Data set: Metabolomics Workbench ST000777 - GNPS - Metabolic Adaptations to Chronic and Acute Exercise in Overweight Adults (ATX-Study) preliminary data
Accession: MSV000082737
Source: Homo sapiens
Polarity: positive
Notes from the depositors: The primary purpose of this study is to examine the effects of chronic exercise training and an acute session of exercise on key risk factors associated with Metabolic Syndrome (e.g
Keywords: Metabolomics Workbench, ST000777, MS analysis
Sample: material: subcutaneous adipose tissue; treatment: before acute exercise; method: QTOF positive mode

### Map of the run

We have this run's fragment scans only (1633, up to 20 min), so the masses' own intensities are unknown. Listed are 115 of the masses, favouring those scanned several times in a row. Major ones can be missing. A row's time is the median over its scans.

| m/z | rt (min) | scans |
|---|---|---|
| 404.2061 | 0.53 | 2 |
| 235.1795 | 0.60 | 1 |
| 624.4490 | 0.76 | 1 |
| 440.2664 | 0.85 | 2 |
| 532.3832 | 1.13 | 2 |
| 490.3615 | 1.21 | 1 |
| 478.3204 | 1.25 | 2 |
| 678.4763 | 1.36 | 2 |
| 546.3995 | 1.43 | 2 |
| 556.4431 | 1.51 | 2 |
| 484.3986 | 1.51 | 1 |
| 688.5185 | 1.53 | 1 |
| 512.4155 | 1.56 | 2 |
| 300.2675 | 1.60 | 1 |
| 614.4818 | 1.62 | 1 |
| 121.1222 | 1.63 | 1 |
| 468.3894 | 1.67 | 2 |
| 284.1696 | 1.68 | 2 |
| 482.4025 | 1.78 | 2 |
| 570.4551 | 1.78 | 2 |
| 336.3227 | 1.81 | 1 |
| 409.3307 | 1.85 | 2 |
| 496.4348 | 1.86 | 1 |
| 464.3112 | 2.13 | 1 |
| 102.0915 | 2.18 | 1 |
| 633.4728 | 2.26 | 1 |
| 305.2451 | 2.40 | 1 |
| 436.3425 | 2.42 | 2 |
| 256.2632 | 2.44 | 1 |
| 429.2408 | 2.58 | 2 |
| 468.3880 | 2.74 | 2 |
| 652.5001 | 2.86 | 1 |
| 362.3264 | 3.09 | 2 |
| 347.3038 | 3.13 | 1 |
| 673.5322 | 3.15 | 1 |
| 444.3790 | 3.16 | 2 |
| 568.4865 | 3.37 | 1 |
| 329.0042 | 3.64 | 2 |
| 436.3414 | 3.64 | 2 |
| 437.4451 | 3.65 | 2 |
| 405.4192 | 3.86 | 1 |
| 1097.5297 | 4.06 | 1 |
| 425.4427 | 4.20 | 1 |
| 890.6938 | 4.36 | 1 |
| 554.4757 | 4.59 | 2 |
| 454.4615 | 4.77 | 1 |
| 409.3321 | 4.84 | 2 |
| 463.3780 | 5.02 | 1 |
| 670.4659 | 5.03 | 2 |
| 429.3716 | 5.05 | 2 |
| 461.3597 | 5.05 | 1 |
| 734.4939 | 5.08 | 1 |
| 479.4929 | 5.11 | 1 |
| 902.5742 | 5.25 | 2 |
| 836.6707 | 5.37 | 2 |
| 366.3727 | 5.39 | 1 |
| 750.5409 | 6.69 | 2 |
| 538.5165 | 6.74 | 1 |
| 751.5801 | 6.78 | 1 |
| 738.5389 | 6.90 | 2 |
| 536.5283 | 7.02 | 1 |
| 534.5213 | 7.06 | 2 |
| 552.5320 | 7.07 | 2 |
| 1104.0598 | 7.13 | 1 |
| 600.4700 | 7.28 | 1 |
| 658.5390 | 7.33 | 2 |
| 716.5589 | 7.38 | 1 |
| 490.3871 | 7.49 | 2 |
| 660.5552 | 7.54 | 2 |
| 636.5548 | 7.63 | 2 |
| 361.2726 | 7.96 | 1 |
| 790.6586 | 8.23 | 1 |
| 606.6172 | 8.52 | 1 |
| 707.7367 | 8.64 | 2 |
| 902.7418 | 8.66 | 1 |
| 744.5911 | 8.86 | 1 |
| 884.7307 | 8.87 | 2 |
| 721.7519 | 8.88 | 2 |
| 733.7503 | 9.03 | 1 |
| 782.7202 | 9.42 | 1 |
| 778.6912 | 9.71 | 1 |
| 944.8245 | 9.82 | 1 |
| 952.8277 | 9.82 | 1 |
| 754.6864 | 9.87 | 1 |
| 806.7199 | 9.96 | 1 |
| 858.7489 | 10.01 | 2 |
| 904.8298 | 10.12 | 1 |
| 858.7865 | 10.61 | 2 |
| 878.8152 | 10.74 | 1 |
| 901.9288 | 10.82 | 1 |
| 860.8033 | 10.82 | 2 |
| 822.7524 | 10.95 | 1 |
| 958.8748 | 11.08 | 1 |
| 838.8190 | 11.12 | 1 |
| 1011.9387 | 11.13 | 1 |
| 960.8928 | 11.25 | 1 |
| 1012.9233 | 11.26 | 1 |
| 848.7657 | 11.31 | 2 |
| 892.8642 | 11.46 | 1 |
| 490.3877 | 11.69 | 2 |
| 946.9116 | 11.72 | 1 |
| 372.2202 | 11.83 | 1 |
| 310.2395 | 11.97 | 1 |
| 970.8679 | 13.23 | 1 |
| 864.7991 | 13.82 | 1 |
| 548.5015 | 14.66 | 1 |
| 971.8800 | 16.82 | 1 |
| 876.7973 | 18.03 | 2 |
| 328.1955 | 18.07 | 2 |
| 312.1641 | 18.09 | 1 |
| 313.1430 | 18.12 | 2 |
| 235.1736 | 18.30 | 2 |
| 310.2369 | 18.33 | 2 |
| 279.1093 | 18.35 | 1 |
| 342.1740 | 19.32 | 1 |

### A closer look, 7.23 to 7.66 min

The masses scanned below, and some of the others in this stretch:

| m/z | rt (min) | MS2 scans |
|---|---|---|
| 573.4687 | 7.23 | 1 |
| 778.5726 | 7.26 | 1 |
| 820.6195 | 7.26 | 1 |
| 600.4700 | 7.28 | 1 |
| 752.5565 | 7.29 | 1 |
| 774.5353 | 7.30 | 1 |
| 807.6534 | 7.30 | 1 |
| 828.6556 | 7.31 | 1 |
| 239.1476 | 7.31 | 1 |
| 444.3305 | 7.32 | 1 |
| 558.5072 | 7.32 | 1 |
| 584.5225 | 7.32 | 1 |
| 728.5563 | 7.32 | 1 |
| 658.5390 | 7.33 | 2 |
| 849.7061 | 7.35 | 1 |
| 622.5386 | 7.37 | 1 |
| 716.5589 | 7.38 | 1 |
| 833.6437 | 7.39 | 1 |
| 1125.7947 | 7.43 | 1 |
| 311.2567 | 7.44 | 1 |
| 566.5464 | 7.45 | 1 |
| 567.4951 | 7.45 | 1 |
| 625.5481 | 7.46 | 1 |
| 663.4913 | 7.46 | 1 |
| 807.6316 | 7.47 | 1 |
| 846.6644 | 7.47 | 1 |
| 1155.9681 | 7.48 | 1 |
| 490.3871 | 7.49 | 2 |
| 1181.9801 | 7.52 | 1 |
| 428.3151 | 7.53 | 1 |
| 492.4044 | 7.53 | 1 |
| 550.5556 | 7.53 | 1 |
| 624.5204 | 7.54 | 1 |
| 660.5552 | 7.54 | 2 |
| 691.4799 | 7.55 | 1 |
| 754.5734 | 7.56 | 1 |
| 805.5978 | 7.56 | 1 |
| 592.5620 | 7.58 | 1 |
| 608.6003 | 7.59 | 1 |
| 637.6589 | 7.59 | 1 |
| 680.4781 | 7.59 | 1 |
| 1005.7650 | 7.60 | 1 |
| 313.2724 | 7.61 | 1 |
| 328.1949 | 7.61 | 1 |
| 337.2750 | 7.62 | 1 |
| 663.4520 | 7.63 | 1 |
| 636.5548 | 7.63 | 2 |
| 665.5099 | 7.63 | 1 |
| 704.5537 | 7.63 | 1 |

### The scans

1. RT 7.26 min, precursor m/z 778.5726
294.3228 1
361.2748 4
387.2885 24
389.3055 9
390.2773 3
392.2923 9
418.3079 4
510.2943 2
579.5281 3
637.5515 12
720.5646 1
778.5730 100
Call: A weak lead: PE O-40:6, C45H80NO7P, [M+H]+.
Peak assignments: m/z 778.5730 precursor; m/z 392.2923 C20H43NO4P+; m/z 389.3055 C25H41O3+; m/z 387.2885 C25H39O3+; m/z 361.2748 C23H37O3+

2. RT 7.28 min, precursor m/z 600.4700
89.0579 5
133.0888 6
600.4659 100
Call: The ion is C30H66NO10+. Class: Organooxygen compounds.

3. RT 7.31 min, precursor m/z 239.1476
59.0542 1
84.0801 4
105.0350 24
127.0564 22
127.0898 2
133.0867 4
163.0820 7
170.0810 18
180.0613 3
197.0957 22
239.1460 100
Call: Low-mass fragments fit 84.0801 C5H10N+.

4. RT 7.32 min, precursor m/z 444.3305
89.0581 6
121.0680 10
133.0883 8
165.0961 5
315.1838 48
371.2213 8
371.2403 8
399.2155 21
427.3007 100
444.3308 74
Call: Ion formula probably C24H46NO6+. This spectrum alone may not be enough to confirm it.

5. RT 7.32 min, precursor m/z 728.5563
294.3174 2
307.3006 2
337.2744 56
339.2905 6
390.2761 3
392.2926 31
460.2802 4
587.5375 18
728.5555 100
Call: A weak lead: PE O-36:3, C41H78NO7P, [M+H]+.
Peak assignments: m/z 728.5555 precursor; m/z 587.5375 C39H71O3+; m/z 460.2802 C23H43NO6P+; m/z 390.2761 C20H41NO4P+; m/z 339.2905 C21H39O3+; m/z 337.2744 C21H37O3+; m/z 307.3006 C21H39O+; m/z 294.3174 C20H40N+

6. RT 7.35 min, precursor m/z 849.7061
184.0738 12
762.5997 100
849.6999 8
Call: The ion is C47H98N2O8P+.
Peak assignments: m/z 849.6999 precursor; m/z 762.5997 C42H85NO8P+ loss of C5H13N; m/z 184.0738 C5H15NO4P+

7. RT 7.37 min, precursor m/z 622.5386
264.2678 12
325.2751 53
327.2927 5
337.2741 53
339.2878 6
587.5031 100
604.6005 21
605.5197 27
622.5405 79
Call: The fragments point to diacylglycerol: DG 17:1_18:2, C38H68O5, [M+NH4]+.
Peak assignments: m/z 622.5405 precursor; m/z 587.5031 C38H67O4+ loss of H2O + NH3; m/z 339.2878 C21H39O3+; m/z 337.2741 C21H37O3+; m/z 325.2751 C20H37O3+; m/z 264.2678 C18H34N+

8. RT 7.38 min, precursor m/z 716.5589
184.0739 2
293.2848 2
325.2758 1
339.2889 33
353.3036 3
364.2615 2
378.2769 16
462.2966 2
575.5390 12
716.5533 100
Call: Precursor ion composition C40H79NO7P+; no structure assigned.
Peak assignments: m/z 716.5533 precursor; m/z 575.5390 C38H71O3+; m/z 462.2966 C23H45NO6P+; m/z 353.3036 C22H41O3+; m/z 339.2889 C21H39O3+; m/z 293.2848 C20H37O+; m/z 184.0739 C5H15NO4P+

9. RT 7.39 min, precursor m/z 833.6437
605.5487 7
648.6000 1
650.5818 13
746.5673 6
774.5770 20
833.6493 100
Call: Ion C47H91N2NaO6P+, likely [M+Na]+ of C47H91N2O6P; structure open.
Peak assignments: m/z 833.6493 precursor; m/z 774.5770 C44H82NNaO6P+ loss of C3H9N; m/z 746.5673 C42H80N2NaO5P+•

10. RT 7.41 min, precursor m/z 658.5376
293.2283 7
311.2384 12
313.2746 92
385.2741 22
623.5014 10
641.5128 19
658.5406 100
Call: DG 16:0_22:6, C41H68O5, [M+NH4]+; diacylglycerol by its class-specific fragments.
Peak assignments: m/z 658.5406 precursor; m/z 641.5128 C41H69O5+ loss of NH3; m/z 623.5014 C41H67O4+ loss of H2O + NH3; m/z 385.2741 C25H37O3+; m/z 313.2746 C19H37O3+; m/z 311.2384 C22H31O+; m/z 293.2283 C22H29+

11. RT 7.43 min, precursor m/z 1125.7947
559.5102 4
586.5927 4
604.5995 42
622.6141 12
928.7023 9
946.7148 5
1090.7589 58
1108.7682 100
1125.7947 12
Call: Ion C58H113N2O18+, likely [M+NH4]+ of C58H109NO18; structure open. Class: Sphingolipids.
Possible structures for C58H109NO18 [M+NH4]+ (probability): CCCCCCCCCCCCCC=CC(O)C(COC1OC(CO)C(OC2OC(CO)C(OC3OC(CO)C(O)C(O)C3O)C(O)C2O)C(O)C1O)NC(=O)CCCCCCCCCCCCCCCCCCCCC, p=7%; iGb3Cer d18:0/22:1, CCCCCCCCC=CCCCCCCCCCCCC(=O)NC(COC1OC(CO)C(OC2OC(CO)C(O)C(OC3OC(CO)C(O)C(O)C3O)C2O)C(O)C1O)C(O)CCCCCCCCCCCCCCC, p=6%; CCCCCCCCCCCCCC=CC(O)C(COC1OC(COC2OC(CO)C(OC3OC(CO)C(O)C(O)C3O)C(O)C2O)C(O)C(O)C1O)NC(=O)CCCCCCCCCCCCCCCCCCCCC, p=3%; not listed, p=84%
Peak assignments: m/z 1125.7947 precursor; m/z 1108.7682 C58H110NO18+ loss of NH3; m/z 1090.7589 C58H108NO17+ loss of H2O + NH3; m/z 946.7148 C52H100NO13+; m/z 622.6141 C40H80NO3+

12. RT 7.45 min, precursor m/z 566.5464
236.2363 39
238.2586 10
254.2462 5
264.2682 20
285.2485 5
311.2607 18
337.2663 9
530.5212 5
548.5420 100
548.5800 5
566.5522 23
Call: Ion C36H72NO3+, likely [M+H]+ of C36H71NO3; structure open. Class: Sphingolipids. This scan alone may not settle the call.
Peak assignments: m/z 566.5522 precursor; m/z 548.5420 C36H70NO2+ loss of H2O; m/z 264.2682 C18H34N+; m/z 236.2363 C16H30N+

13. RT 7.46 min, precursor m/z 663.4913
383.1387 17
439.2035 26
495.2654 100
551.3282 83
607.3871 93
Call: The ion is C41H68NaO5+. Another ion of the same compound would help confirm this.

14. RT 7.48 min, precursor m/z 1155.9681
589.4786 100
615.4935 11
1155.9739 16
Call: Ion formula probably C70H132NaO10+. Another ion of the same compound would help confirm this. Some main peaks are unassigned, so the spectrum may be mixed.

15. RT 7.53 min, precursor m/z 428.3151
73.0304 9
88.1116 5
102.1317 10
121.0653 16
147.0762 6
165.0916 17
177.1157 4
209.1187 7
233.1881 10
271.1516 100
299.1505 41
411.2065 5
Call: Low-mass fragments fit 147.0762 C5H11N2O3+, 121.0653 C8H9O+, 88.1116 C5H14N+.

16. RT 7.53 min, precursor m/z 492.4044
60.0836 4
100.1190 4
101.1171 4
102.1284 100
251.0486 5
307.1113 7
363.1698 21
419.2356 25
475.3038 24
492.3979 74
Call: Candidate ion formulas, none certain: C30H54NO4+ 0.14. Low-mass fragments fit 102.1284 C6H16N+.

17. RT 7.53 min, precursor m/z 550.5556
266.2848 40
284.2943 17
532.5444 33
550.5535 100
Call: The ion is C36H72NO2+.
Peak assignments: m/z 550.5535 precursor; m/z 532.5444 C36H70NO+ loss of H2O; m/z 284.2943 C18H38NO+; m/z 266.2848 C18H36N+

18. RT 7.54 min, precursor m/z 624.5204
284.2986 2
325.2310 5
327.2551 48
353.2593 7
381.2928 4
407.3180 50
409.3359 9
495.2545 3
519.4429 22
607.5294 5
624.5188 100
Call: The ion is C37H70NO6+.
Peak assignments: m/z 624.5188 precursor; m/z 519.4429 C33H59O4+; m/z 407.3180 C25H43O4+

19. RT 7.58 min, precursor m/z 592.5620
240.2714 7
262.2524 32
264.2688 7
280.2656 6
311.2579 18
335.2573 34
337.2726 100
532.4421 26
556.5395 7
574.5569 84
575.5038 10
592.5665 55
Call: A weak lead: Cer 38:2;O2, C38H73NO3, [M+H]+. This scan alone may not settle the call.
Peak assignments: m/z 592.5665 precursor; m/z 574.5569 C38H72NO2+ loss of H2O; m/z 337.2726 C21H37O3+; m/z 311.2579 C19H35O3+; m/z 264.2688 C18H34N+; m/z 262.2524 C18H32N+

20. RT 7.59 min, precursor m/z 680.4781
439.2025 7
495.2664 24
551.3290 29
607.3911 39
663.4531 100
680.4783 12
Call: [M+NH4]+ of C42H63O4P; probably Tris(2,4-di-tert-butylphenyl)phosphate, CC(C)(C)c1ccc(OP(=O)(Oc2ccc(C(C)(C)C)cc2C(C)(C)C)Oc2ccc(C(C)(C)C)cc2C(C)(C)C)c(C(C)(C)C)c1 or a near isomer. Class: Organic phosphoric acids and derivatives.
Possible structures for C42H63O4P [M+NH4]+ (probability): Tris(2,4-di-tert-butylphenyl)phosphate, CC(C)(C)c1ccc(OP(=O)(Oc2ccc(C(C)(C)C)cc2C(C)(C)C)Oc2ccc(C(C)(C)C)cc2C(C)(C)C)c(C(C)(C)C)c1, p=44%; tris(3,5-ditert-butylphenyl) phosphate, CC(C)(C)c1cc(OP(=O)(Oc2cc(C(C)(C)C)cc(C(C)(C)C)c2)Oc2cc(C(C)(C)C)cc(C(C)(C)C)c2)cc(C(C)(C)C)c1, p=4%; not listed, p=52%
Peak assignments: m/z 680.4783 precursor; m/z 663.4531 C42H64O4P+ loss of NH3; m/z 607.3911 C38H56O4P+ loss of C4H11N; m/z 551.3290 C34H48O4P+; m/z 495.2664 C30H40O4P+; m/z 439.2025 C26H32O4P+

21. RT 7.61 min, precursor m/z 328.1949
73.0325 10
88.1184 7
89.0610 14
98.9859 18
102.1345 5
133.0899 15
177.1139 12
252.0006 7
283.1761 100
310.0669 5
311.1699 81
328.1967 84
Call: Ion formula probably C13H30NO8+. This spectrum alone may not be enough to confirm it.
Possible structures for C13H26O8 [M+NH4]+ (probability): COC(=O)COCCOCCOCCOCCOCCO, p=24%; not listed, p=76%
Peak assignments: m/z 328.1967 precursor; m/z 311.1699 C13H27O8+ loss of NH3; m/z 283.1761 C12H27O7+ loss of CH3NO; m/z 177.1139 C11H15NO+•

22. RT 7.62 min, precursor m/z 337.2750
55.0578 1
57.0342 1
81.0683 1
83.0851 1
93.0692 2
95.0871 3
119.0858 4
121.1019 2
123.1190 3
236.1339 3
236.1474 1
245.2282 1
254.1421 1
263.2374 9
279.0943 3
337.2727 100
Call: Low-mass fragments fit 121.1019 C9H13+, 119.0858 C9H11+, 93.0692 C7H9+, 83.0851 C6H11+, 57.0342 C3H5O+.

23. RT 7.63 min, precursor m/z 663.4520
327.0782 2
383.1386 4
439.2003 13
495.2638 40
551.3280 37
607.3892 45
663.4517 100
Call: Elutes with scan 20, and together they fit one molecule, C42H63O4P, as [M+NH4]+ there and [M+H]+ here. [M+H]+ of Tris(2,4-di-tert-butylphenyl)phosphate (C42H63O4P); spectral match. CC(C)(C)c1ccc(OP(=O)(Oc2ccc(C(C)(C)C)cc2C(C)(C)C)Oc2ccc(C(C)(C)C)cc2C(C)(C)C)c(C(C)(C)C)c1.
Peak assignments: m/z 663.4517 precursor; m/z 607.3892 C38H56O4P+ loss of C4H8; m/z 551.3280 C34H48O4P+; m/z 495.2638 C30H40O4P+; m/z 383.1386 C22H24O4P+

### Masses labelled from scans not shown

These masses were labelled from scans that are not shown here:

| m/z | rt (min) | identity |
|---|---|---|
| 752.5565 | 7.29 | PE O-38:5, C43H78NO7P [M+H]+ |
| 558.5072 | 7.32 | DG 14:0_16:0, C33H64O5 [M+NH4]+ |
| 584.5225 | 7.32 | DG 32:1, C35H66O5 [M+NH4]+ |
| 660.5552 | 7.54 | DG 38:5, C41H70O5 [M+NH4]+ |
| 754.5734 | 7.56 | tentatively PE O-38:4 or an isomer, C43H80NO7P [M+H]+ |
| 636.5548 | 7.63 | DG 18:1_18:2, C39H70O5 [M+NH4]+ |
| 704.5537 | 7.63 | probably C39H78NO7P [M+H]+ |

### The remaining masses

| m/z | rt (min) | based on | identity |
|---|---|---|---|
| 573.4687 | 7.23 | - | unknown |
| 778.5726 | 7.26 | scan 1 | tentatively PE O-40:6, C45H80NO7P [M+H]+ |
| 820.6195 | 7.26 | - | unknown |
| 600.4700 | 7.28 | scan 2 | C30H66NO10+ |
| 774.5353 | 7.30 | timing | probably [M+Na]+ of the molecule that gives 752.5565 (PE O-38:5) |
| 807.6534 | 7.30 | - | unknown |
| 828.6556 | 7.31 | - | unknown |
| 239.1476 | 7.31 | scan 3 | unknown |
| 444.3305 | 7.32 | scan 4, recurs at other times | tentatively C24H46NO6+ (perhaps background, or a peak's tail) |
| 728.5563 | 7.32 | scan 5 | tentatively PE O-36:3, C41H78NO7P [M+H]+ |
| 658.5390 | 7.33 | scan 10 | DG 16:0_22:6, C41H68O5 [M+NH4]+ |
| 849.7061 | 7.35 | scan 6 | C47H98N2O8P+ |
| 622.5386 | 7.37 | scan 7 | DG 17:1_18:2, C38H68O5 [M+NH4]+ |
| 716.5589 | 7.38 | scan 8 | C40H79NO7P+ |
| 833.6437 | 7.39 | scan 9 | probably C47H91N2O6P [M+Na]+ |
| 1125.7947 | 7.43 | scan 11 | probably C58H109NO18 [M+NH4]+ |
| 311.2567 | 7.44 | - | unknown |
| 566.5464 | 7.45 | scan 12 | probably C36H71NO3 [M+H]+ |
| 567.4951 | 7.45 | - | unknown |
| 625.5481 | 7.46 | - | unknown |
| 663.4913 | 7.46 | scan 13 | probably C41H68NaO5+ |
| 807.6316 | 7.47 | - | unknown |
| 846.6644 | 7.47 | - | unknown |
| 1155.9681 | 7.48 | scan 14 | tentatively C70H132NaO10+ (the spectrum may be mixed) |
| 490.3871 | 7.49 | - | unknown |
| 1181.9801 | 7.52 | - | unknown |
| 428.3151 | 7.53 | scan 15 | unknown |
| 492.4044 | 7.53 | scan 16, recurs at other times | unknown (perhaps background, or a peak's tail) |
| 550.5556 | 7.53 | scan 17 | C36H72NO2+ |
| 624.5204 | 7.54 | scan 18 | C37H70NO6+ |
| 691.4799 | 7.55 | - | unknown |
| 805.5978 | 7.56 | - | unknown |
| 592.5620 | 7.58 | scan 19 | tentatively Cer 38:2;O2, C38H73NO3 [M+H]+ |
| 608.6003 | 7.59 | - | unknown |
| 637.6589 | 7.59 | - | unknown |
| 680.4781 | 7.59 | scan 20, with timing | probably [M+NH4]+ of the molecule that gives 663.4520 (putatively Tris(2,4-di-tert-butylphenyl)phosphate), usually a lab contaminant |
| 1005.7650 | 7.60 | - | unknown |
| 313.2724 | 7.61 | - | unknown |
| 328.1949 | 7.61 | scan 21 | tentatively C13H30NO8+ |
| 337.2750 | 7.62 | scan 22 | unknown |
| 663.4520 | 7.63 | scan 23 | putatively Tris(2,4-di-tert-butylphenyl)phosphate, C42H63O4P [M+H]+, usually a lab contaminant |
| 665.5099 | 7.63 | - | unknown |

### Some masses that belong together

- At 7.29 min, 2 masses probably come from one molecule, PE O-38:5 (C43H78NO7P): 752.5565 [M+H]+ and 774.5353 [M+Na]+.
- At 7.63 min, 2 masses probably come from one molecule, putatively Tris(2,4-di-tert-butylphenyl)phosphate (C42H63O4P), usually a lab contaminant: 663.4520 [M+H]+ and 680.4781 [M+NH4]+.